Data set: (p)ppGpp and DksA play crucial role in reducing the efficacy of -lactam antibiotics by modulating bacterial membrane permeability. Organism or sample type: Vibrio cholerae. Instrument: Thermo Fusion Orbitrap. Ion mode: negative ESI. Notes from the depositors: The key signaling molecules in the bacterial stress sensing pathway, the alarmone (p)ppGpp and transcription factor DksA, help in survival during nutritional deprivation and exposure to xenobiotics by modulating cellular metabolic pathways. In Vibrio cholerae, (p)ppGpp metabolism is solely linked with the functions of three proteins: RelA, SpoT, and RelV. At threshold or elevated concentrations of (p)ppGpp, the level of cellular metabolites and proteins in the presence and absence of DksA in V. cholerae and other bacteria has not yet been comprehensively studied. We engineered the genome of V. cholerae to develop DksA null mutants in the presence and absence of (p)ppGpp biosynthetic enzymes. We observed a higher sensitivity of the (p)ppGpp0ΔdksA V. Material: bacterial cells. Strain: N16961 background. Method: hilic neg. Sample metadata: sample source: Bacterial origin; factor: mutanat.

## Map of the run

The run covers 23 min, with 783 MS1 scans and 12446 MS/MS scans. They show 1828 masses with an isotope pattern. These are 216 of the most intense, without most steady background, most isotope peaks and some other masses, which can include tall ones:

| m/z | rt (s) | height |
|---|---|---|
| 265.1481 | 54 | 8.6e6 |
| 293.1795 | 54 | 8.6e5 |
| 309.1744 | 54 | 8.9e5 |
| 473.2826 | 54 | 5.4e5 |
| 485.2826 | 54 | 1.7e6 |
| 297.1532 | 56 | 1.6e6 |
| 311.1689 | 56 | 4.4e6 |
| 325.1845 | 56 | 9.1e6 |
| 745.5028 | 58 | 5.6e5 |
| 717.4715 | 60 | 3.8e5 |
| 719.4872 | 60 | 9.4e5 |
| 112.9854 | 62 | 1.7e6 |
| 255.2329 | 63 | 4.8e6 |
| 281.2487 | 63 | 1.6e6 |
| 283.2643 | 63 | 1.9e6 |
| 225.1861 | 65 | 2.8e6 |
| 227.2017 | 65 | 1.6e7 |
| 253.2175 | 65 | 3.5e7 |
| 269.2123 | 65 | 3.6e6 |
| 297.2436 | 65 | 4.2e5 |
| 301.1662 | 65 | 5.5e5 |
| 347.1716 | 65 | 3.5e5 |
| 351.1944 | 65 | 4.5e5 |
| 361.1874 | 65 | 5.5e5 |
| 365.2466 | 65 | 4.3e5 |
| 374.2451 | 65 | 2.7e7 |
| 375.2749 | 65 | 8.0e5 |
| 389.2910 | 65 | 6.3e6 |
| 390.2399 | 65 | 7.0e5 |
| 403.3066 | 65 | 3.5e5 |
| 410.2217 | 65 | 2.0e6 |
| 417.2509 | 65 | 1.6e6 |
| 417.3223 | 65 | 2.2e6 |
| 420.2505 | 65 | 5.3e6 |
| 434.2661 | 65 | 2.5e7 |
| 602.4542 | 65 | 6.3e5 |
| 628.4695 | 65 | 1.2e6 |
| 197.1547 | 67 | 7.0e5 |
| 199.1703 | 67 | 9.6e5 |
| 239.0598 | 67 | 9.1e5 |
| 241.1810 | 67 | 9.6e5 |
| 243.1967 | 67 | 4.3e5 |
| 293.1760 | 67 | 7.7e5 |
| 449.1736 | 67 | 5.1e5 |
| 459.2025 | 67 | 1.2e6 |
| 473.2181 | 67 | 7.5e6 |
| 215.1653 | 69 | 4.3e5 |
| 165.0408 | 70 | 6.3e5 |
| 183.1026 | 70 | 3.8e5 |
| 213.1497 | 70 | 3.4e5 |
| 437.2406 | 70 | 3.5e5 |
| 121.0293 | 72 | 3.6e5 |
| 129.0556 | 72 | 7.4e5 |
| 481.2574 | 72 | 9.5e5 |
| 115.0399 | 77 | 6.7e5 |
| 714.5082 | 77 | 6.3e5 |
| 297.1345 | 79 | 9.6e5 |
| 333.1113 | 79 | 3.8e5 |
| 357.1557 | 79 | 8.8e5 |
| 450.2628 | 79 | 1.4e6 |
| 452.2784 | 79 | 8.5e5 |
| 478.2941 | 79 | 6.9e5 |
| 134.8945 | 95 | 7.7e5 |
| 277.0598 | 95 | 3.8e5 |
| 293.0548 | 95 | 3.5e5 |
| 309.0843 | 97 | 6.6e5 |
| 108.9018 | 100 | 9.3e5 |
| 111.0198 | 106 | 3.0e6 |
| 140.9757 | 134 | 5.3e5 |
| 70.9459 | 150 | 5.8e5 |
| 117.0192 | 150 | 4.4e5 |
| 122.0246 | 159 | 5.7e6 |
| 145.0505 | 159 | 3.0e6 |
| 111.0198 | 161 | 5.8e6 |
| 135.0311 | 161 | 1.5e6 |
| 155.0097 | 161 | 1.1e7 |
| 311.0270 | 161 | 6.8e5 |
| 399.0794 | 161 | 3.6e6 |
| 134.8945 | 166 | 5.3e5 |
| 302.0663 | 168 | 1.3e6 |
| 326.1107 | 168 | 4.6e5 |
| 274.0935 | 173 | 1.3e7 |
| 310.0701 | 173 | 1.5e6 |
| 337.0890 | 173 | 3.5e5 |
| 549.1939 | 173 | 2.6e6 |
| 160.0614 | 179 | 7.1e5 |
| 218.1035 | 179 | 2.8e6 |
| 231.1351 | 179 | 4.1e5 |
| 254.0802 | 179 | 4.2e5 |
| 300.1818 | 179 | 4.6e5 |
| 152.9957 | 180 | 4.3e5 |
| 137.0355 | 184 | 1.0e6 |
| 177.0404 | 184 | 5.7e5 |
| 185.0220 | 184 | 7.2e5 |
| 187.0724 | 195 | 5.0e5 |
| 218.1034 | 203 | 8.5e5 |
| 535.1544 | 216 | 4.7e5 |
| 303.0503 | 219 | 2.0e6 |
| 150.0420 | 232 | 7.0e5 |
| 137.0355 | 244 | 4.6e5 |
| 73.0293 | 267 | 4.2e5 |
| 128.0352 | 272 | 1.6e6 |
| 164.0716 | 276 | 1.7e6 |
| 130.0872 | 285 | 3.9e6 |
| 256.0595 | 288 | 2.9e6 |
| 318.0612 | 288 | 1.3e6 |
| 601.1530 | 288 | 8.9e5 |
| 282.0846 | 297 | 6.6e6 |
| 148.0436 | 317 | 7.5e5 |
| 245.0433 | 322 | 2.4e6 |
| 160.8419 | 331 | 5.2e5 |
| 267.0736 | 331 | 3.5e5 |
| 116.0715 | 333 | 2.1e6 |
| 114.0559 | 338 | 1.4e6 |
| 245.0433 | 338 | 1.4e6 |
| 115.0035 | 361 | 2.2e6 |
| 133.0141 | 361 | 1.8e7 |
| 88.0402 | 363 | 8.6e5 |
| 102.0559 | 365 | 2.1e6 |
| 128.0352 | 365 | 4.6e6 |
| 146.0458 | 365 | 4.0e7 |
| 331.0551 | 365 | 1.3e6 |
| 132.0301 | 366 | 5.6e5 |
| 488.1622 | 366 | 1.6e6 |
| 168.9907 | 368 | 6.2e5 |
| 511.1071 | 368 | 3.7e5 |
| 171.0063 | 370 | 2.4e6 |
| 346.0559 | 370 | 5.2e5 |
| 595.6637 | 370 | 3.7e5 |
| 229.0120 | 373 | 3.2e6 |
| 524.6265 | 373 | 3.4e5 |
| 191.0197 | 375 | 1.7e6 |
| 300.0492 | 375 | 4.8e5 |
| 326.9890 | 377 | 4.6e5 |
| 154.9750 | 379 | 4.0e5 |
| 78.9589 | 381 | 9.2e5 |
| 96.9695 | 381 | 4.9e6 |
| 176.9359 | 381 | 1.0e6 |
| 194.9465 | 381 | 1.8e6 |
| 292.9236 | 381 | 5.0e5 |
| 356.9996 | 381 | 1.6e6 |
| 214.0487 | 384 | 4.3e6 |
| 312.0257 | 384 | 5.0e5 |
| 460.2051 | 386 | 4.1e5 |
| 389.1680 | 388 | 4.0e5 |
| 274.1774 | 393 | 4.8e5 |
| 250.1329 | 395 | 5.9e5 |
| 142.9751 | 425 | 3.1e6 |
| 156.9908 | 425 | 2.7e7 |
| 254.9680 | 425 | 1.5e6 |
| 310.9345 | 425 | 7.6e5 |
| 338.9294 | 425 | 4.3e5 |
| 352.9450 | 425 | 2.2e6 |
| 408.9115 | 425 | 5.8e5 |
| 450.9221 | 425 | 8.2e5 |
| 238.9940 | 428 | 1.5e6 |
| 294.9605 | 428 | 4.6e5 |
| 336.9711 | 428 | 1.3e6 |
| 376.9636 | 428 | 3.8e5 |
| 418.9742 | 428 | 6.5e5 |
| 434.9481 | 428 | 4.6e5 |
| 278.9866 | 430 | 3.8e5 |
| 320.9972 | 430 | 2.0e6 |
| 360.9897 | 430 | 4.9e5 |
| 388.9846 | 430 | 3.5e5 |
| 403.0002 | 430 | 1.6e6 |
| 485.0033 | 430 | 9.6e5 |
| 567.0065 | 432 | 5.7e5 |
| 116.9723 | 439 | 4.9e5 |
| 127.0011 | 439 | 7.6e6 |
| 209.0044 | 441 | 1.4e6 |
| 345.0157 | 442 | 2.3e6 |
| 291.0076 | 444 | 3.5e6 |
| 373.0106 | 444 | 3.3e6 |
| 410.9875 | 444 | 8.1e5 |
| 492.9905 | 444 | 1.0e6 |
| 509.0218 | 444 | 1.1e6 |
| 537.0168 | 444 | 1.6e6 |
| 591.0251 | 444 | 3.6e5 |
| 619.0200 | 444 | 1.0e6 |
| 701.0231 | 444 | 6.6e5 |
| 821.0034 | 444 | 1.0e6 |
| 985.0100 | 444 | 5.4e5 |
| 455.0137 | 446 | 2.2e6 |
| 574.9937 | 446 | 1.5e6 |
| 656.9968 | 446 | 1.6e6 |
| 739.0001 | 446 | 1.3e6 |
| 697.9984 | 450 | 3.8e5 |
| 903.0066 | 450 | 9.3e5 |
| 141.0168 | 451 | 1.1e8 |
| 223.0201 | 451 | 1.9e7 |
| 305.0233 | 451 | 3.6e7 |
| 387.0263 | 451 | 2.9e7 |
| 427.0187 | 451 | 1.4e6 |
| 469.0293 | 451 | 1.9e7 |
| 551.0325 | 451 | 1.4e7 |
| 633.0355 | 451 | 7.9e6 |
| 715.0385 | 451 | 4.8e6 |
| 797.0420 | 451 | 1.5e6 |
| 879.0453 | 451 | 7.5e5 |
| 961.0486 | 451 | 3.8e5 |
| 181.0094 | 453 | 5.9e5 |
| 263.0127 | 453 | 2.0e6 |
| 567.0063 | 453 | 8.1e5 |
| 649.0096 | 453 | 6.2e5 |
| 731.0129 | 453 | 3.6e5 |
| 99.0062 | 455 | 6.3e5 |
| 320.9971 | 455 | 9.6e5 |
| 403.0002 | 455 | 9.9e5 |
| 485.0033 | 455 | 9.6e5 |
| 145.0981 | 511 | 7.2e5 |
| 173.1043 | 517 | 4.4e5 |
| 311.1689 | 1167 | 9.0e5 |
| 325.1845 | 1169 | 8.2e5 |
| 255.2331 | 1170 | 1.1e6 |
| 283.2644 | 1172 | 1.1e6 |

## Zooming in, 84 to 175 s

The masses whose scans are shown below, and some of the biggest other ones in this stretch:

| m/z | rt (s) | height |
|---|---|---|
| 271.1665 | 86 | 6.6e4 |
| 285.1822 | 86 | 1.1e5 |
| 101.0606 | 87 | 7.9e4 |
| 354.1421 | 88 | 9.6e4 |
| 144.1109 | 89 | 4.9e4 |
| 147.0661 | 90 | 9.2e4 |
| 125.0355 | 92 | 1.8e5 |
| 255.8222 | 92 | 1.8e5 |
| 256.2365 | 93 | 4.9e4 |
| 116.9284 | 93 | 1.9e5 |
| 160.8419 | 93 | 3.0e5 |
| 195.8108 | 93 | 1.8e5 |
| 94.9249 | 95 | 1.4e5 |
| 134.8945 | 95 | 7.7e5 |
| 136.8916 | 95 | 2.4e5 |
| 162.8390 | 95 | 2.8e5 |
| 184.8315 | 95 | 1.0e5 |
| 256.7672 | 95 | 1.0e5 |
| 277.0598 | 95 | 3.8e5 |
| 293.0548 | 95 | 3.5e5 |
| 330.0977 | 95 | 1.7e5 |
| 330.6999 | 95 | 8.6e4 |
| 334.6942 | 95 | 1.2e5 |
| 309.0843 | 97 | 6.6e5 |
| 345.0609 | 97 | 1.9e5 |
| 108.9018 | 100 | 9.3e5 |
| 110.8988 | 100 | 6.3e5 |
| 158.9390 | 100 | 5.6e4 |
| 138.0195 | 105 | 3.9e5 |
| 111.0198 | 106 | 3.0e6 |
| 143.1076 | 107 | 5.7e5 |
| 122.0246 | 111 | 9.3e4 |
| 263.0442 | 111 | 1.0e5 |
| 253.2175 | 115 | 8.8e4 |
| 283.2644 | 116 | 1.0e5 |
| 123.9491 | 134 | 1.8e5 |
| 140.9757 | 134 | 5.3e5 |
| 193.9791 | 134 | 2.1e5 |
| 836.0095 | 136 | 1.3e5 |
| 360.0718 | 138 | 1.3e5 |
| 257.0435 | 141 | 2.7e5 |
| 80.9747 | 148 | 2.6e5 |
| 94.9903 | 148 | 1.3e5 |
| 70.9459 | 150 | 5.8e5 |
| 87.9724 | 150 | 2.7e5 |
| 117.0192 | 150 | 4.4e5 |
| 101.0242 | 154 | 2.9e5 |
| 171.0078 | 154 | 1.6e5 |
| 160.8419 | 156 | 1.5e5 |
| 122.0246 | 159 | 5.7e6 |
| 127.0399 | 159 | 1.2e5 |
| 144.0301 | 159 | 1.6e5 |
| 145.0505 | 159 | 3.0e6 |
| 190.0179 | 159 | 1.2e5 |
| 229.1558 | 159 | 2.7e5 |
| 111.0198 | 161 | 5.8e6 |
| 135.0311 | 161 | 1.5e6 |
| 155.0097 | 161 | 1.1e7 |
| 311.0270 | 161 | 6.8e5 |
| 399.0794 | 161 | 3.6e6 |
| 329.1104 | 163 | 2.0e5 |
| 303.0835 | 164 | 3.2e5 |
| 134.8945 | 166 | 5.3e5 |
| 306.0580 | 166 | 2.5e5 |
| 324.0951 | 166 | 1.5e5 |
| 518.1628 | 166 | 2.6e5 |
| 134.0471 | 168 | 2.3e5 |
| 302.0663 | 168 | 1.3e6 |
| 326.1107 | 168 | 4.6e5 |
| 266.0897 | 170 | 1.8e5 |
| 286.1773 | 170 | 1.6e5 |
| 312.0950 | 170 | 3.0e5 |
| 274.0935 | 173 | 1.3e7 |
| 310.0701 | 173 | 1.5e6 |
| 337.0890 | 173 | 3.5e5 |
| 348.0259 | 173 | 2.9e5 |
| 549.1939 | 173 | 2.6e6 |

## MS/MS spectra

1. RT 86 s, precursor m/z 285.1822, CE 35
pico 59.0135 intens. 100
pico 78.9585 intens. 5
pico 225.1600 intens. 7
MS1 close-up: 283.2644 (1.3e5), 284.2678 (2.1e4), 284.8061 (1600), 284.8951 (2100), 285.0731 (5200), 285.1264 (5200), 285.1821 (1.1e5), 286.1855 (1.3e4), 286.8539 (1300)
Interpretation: Tentative composition C14H25N2O4-.
Peaks: 59.0135 = C2H3O2- | 225.1600 = C12H21N2O2- loss of C2H4O2

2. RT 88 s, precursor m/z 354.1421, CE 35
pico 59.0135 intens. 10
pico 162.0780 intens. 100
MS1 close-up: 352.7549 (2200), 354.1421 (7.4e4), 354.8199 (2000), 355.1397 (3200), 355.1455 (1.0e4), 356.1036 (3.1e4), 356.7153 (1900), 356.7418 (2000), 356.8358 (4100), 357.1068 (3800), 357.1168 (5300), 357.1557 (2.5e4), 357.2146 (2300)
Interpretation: Likely formula C12H17N5O4 ([M+CH3COO]-, ion C14H20N5O6-).
Structure candidates for C12H17N5O4 [M+CH3COO]-, most likely first: N6,N6-Dimethyladenosine, CN(C)c1ncnc2c1ncn2C1OC(CO)C(O)C1O: 0.18 | n6-ethyladenosine, CCNc1ncnc2c1ncn2C1OC(CO)C(O)C1O: 0.04 | other: 0.78
Peaks: 59.0135 = C2H3O2- | 162.0780 = C7H8N5-

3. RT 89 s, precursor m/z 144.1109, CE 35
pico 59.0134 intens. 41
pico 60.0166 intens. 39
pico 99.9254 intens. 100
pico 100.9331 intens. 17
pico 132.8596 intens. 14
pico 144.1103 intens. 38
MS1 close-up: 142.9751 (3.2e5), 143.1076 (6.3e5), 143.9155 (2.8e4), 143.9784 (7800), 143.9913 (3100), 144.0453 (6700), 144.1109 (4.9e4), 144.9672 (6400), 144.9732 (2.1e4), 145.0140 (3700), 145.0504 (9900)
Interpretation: Composition C8H15O2-; not identified further. The selected precursor is its M+1 isotope peak. The spectrum may be mixed.

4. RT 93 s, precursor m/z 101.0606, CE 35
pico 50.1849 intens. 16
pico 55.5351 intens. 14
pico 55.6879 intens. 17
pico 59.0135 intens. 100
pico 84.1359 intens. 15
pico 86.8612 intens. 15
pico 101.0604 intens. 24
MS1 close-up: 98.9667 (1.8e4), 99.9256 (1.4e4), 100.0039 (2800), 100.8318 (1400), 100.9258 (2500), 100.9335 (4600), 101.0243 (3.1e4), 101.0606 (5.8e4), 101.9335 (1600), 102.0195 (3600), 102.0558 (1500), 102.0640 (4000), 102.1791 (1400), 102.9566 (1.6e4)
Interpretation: Likely formula C5H10O2 ([M-H]-, ion C5H9O2-). A better scan would help confirm this.
Peaks: 59.0135 = C2H3O2- loss of C3H6 | 101.0604 = C5H9O2- precursor

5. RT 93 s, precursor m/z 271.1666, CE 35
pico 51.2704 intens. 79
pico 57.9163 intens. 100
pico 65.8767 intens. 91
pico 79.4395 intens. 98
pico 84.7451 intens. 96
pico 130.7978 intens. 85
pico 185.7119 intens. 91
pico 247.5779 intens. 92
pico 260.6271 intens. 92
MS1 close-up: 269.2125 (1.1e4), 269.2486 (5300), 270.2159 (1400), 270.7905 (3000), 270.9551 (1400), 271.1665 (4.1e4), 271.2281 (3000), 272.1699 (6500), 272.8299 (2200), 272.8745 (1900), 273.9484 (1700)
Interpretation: Composition C13H23N2O4-; not identified further. A better scan would help confirm this. Some main peaks are unassigned, so the spectrum may be mixed.

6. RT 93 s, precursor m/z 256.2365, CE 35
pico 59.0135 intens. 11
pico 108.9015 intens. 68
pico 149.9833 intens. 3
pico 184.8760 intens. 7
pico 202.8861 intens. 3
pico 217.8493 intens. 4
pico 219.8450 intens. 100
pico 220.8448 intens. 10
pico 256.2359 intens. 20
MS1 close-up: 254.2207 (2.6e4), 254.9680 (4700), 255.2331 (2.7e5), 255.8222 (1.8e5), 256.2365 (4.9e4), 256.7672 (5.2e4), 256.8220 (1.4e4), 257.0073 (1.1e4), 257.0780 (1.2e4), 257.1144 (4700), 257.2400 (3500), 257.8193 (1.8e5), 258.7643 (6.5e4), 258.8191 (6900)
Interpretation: Composition C16H31O2-; not identified further. The selected precursor is its M+1 isotope peak. The spectrum may be mixed.

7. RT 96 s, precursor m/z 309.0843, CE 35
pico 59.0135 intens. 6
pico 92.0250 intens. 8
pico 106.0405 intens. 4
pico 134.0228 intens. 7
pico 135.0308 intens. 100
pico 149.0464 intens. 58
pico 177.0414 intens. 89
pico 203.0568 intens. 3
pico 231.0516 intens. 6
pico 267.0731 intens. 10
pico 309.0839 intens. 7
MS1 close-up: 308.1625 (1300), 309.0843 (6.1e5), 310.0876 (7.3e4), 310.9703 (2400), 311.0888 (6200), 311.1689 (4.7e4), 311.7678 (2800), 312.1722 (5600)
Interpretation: Likely formula C12H14N4O6 ([M-H]-, ion C12H13N4O6-).
Structure candidates for C12H14N4O6 [M-H]-, most likely first: CC(=O)OCC1OC(n2cnc3c(=O)[nH]cnc32)C(O)C1O: 0.22 | other: 0.78
Peaks: 59.0135 = C2H3O2- | 92.0250 = C4H2N3- | 106.0405 = C5H4N3- | 135.0308 = C5H3N4O- | 149.0464 = C6H5N4O- | 177.0414 = C7H5N4O2- | 231.0516 = C10H7N4O3- loss of C2H6O3 | 267.0731 = C10H11N4O5- loss of C2H2O | 309.0839 = C12H13N4O6- precursor

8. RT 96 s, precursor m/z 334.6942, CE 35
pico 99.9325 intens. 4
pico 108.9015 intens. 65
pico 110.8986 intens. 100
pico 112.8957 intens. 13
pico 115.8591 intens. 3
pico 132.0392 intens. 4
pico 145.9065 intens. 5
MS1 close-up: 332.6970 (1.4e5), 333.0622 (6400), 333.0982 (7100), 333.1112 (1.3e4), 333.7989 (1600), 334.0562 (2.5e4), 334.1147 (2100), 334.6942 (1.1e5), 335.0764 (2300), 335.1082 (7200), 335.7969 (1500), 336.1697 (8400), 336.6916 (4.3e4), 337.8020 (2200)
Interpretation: Reads as inorganic or metal-containing ion.

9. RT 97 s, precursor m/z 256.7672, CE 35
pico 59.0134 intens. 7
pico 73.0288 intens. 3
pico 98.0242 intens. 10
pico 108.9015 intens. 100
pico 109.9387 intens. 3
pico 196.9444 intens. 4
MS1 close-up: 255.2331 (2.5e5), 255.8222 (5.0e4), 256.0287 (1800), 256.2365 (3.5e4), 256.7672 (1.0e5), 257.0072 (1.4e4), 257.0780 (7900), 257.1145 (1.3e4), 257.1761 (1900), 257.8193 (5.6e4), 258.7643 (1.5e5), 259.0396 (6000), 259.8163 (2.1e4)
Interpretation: Reads as inorganic or metal-containing ion.

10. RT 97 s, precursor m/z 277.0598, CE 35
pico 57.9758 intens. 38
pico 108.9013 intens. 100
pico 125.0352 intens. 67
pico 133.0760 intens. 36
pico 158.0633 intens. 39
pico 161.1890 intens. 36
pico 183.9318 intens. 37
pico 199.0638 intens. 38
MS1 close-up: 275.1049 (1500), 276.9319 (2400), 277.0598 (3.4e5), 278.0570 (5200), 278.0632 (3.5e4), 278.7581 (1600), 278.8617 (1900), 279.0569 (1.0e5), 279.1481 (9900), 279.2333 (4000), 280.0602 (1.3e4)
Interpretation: Tentative composition C10H14ClN2O5-. Some main peaks are unassigned, so the spectrum may be mixed.

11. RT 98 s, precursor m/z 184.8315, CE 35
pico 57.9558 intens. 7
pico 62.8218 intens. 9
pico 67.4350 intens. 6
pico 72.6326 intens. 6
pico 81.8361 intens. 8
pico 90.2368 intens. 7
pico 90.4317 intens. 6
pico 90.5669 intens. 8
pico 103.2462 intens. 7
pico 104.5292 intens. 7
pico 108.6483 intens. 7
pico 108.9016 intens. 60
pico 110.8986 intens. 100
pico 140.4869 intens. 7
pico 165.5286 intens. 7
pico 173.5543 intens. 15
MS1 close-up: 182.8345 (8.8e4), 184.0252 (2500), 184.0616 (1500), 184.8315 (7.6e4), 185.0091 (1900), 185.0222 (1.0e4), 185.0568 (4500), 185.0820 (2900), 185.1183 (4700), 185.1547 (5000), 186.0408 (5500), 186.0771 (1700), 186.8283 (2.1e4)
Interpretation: Reads as inorganic or metal-containing ion. A better scan would help confirm this.

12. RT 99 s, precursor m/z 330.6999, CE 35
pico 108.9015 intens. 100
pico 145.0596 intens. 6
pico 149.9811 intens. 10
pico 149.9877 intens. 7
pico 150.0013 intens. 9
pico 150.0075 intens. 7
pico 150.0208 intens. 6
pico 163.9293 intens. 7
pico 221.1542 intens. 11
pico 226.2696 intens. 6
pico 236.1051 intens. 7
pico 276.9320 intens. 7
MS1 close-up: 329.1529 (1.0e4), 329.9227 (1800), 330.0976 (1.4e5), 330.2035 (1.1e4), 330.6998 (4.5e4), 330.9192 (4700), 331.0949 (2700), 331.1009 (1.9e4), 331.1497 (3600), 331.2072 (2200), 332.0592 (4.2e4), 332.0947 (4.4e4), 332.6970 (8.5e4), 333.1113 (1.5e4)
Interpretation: Reads as inorganic or metal-containing ion. The spectrum may be mixed.

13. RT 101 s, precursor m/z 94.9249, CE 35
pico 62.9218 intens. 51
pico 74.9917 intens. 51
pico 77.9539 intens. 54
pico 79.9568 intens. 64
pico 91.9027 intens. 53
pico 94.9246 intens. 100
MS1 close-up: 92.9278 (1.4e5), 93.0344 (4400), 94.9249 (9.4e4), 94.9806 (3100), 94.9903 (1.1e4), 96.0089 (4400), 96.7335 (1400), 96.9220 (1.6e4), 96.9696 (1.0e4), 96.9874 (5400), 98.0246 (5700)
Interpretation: Reads as inorganic or metal-containing ion.

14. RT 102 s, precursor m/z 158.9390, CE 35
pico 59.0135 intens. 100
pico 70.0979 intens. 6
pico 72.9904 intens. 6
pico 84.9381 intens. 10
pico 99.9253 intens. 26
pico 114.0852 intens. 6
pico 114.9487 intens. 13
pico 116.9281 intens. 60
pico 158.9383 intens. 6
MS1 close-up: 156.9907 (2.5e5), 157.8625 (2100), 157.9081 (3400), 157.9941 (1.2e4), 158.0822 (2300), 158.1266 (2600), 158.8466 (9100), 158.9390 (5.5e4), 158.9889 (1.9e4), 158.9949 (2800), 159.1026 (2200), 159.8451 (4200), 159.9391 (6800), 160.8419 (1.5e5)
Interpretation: Reads as inorganic or metal-containing ion. A better scan would help confirm this.

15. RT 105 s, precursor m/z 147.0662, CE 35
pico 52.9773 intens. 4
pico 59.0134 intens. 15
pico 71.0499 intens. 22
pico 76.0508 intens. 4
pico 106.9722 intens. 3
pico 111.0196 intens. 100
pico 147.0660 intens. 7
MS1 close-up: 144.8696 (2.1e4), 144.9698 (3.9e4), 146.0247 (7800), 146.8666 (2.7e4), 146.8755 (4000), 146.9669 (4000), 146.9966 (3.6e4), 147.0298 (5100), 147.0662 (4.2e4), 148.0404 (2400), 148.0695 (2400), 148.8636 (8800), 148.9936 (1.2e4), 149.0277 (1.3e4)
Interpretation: Composition C6H11O4-; not identified further. A better scan would help confirm this. Some main peaks are unassigned, so the spectrum may be mixed. The spectrum may be mixed.

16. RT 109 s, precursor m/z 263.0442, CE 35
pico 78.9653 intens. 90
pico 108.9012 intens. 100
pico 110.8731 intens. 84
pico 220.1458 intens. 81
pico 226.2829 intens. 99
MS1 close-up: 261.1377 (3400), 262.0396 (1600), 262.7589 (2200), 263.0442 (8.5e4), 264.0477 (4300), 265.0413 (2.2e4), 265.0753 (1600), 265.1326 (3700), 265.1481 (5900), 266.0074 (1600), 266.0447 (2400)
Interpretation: Reads as inorganic or metal-containing ion.

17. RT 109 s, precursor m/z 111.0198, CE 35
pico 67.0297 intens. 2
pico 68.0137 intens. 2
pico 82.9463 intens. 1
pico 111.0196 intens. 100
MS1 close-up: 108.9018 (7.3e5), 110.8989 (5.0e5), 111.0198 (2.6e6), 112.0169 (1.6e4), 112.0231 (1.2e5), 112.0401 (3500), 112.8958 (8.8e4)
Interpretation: Likely formula C4H4N2O2 ([M-H]-, ion C4H3N2O2-).
Structure candidates for C4H4N2O2 [M-H]-, most likely first: Uracil, O=c1cc[nH]c(=O)[nH]1: 0.32 | 4-hydroxy-1H-pyrimidin-6-one, O=c1cc(O)nc[nH]1: 0.04 | 4-methanimidoyl-3H-1,3-oxazol-2-one, N=Cc1coc(=O)[nH]1: 0.04 | other: 0.60
Peaks: 67.0297 = C3H3N2- loss of CO2 | 68.0137 = C3H2NO- loss of HNCO | 111.0196 = C4H3N2O2- precursor

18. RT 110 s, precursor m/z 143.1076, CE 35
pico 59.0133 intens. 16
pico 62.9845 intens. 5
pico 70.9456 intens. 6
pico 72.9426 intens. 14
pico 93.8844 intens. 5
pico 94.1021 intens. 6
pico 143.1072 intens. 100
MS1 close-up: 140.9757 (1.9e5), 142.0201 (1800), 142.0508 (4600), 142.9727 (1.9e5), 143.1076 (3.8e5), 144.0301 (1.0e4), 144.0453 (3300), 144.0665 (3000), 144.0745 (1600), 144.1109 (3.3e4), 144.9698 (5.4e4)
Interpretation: Tentative composition C8H15O2-.

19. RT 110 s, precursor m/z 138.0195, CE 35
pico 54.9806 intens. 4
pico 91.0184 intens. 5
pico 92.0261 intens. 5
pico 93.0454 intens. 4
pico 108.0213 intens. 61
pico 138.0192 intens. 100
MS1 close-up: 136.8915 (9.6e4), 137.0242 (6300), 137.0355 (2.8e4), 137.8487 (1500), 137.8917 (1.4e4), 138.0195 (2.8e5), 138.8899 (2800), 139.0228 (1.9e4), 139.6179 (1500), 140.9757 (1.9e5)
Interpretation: Likely formula C6H5NO3 ([M-H]-, ion C6H4NO3-).

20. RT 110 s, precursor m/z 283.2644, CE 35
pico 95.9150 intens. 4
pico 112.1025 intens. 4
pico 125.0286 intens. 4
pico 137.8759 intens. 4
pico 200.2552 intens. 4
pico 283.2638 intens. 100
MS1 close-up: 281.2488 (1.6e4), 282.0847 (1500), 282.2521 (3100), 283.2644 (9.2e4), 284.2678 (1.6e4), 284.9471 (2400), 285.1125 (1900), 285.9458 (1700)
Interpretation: Tentative composition C18H35O2-.

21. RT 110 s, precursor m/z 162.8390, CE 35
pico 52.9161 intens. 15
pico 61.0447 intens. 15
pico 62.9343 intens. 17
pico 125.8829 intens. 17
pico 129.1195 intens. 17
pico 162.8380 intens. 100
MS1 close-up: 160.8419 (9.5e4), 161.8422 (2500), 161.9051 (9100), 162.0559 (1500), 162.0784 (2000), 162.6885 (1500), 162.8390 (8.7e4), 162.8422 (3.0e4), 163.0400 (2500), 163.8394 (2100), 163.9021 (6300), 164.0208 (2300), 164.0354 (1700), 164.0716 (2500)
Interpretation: Reads as inorganic or metal-containing ion.

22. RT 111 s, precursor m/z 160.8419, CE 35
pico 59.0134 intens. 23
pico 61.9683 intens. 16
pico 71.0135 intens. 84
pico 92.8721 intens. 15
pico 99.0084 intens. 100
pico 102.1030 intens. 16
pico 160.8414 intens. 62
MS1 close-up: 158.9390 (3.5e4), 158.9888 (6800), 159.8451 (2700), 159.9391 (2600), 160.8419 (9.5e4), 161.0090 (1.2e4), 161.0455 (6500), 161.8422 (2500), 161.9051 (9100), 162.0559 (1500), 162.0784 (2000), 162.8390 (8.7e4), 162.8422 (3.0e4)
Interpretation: Unassigned.

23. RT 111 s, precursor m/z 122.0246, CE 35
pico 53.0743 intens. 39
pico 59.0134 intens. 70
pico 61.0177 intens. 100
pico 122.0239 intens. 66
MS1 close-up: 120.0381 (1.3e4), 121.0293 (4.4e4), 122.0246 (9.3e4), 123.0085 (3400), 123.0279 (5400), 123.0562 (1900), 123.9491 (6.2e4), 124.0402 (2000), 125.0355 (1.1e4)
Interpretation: Tentative composition C6H4NO2-. A better scan would help confirm this.

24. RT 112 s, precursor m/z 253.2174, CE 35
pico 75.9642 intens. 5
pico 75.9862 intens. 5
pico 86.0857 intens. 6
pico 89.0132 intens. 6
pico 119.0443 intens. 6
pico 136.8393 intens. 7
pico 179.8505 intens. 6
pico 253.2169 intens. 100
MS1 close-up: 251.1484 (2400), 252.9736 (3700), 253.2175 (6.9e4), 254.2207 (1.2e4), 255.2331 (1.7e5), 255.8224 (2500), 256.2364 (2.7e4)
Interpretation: Tentative composition C16H29O2-.

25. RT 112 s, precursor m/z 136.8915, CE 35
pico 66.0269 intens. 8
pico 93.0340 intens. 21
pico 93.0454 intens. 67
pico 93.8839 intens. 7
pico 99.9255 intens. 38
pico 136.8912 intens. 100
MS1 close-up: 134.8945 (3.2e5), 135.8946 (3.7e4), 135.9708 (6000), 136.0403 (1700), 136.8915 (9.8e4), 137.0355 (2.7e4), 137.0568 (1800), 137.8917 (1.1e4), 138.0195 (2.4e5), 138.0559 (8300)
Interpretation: Unassigned.

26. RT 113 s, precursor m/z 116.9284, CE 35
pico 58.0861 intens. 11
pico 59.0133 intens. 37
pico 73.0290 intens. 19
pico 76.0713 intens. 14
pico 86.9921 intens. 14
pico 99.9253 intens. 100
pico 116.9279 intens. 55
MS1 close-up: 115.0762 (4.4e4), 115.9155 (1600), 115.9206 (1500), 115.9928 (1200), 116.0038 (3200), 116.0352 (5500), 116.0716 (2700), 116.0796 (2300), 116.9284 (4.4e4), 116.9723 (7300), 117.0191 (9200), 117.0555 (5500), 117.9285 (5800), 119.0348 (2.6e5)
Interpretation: Unknown.

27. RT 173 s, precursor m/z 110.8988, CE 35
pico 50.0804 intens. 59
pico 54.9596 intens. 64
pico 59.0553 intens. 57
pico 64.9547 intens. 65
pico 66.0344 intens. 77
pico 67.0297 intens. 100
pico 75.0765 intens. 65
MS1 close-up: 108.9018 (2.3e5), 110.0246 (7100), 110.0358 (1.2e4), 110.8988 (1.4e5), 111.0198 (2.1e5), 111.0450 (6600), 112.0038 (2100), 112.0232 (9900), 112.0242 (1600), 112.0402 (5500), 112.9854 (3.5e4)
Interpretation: Reads as inorganic or metal-containing ion. A better scan would help confirm this. The spectrum may be mixed.

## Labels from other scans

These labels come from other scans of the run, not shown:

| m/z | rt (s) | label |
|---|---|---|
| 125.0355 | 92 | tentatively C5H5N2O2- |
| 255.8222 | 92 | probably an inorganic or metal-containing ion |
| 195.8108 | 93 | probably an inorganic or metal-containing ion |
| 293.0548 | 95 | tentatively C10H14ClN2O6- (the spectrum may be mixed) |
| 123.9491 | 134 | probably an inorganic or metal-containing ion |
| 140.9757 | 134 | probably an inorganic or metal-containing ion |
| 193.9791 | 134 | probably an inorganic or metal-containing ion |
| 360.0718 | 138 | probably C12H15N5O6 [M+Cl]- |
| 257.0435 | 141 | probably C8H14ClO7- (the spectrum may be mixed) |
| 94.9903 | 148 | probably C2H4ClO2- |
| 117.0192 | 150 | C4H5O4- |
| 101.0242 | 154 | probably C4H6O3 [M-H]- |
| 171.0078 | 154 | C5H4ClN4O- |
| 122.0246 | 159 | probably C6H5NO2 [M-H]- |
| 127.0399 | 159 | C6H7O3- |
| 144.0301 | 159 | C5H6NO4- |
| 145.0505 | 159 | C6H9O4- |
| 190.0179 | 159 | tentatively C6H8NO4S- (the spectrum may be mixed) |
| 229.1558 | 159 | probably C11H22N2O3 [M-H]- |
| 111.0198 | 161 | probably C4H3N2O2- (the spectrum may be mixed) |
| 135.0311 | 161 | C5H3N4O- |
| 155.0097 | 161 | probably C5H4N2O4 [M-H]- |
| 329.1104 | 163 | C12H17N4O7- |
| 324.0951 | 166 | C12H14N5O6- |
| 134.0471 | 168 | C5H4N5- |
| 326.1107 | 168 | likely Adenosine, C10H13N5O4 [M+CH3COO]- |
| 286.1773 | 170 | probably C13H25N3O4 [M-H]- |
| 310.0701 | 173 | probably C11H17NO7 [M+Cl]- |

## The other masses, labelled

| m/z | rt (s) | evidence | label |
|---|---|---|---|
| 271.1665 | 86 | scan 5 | probably C13H23N2O4- (the spectrum may be mixed) |
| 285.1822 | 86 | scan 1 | tentatively C14H25N2O4- |
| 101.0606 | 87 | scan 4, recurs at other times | probably C5H10O2 [M-H]- (perhaps background, or a peak's tail) |
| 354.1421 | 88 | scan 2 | probably C12H17N5O4 [M+CH3COO]- |
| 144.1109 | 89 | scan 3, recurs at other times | perhaps an isotope peak of C8H15O2- (perhaps background, or a peak's tail) |
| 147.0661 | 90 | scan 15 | probably C6H11O4- (the spectrum may be mixed) |
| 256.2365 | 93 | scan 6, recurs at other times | perhaps an isotope peak of C16H31O2- (perhaps background, or a peak's tail) |
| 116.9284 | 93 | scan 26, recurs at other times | unlabelled (perhaps background, or a peak's tail) |
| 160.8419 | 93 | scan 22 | unlabelled |
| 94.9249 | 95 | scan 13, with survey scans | probably an isotope peak of 92.9278 |
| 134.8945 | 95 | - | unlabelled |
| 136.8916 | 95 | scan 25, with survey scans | probably an isotope peak of 134.8945 |
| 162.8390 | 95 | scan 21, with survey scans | probably an isotope peak of 160.8419 |
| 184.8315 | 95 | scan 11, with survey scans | probably an isotope peak of 182.8345 |
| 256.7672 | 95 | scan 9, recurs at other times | probably an inorganic or metal-containing ion (perhaps background, or a peak's tail) |
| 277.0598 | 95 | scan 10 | tentatively C10H14ClN2O5- (the spectrum may be mixed) |
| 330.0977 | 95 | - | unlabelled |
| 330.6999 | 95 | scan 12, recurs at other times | probably an inorganic or metal-containing ion (perhaps background, or a peak's tail) |
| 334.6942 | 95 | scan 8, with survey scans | probably an isotope peak of 332.6970 |
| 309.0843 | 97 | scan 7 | probably C12H14N4O6 [M-H]- |
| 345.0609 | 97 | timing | probably [M+Cl]- of the molecule that gives 309.0843 (C12H14N4O6) |
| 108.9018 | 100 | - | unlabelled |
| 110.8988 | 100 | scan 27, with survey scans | probably an isotope peak of 108.9018 |
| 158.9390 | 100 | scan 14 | probably an inorganic or metal-containing ion |
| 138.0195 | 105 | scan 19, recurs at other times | probably C6H5NO3 [M-H]- (perhaps background, or a peak's tail) |
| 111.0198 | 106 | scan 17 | probably C4H4N2O2 [M-H]- |
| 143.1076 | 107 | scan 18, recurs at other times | tentatively C8H15O2- (perhaps background, or a peak's tail) |
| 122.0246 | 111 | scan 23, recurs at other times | tentatively C6H4NO2- (perhaps background, or a peak's tail) |
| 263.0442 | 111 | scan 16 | probably an inorganic or metal-containing ion |
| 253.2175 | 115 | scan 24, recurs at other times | tentatively C16H29O2- (perhaps background, or a peak's tail) |
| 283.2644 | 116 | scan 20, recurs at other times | tentatively C18H35O2- (perhaps background, or a peak's tail) |
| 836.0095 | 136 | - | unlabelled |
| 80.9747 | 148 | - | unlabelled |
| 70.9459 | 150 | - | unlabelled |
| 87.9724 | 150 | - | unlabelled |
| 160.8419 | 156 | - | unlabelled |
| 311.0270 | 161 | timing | probably [2M-H]- of the molecule that gives 155.0097 (C5H4N2O4) |
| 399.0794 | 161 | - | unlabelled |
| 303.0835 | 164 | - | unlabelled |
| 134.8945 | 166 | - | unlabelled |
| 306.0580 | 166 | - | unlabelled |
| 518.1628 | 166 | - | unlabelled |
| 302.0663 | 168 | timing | probably [M+Cl]- of the molecule that gives 326.1107 (likely Adenosine) |
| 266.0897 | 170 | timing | probably [M-H]- of the molecule that gives 326.1107 (likely Adenosine) |
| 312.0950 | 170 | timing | probably [M+HCOO]- of the molecule that gives 326.1107 (likely Adenosine) |
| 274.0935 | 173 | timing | probably [M-H]- of the molecule that gives 310.0701 (C11H17NO7) |
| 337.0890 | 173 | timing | probably [M+NO3]- of the molecule that gives 310.0701 (C11H17NO7) |
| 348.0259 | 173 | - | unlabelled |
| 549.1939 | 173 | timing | probably [2M-H]- of the molecule that gives 310.0701 (C11H17NO7) |

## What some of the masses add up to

- At 97 s, 2 masses probably come from one molecule, C12H14N4O6: 309.0843 [M-H]- and 345.0609 [M+Cl]-.
- At 161 s, 2 masses probably come from one molecule, C5H4N2O4: 155.0097 [M-H]- and 311.0270 [2M-H]-.
- At 168 s, 4 masses probably come from one molecule, likely Adenosine (C10H13N5O4): 326.1107 [M+CH3COO]-, 266.0897 [M-H]-, 312.0950 [M+HCOO]- and 302.0663 [M+Cl]-.
- At 173 s, 4 masses probably come from one molecule, C11H17NO7: 310.0701 [M+Cl]-, 274.0935 [M-H]-, 337.0890 [M+NO3]- and 549.1939 [2M-H]-.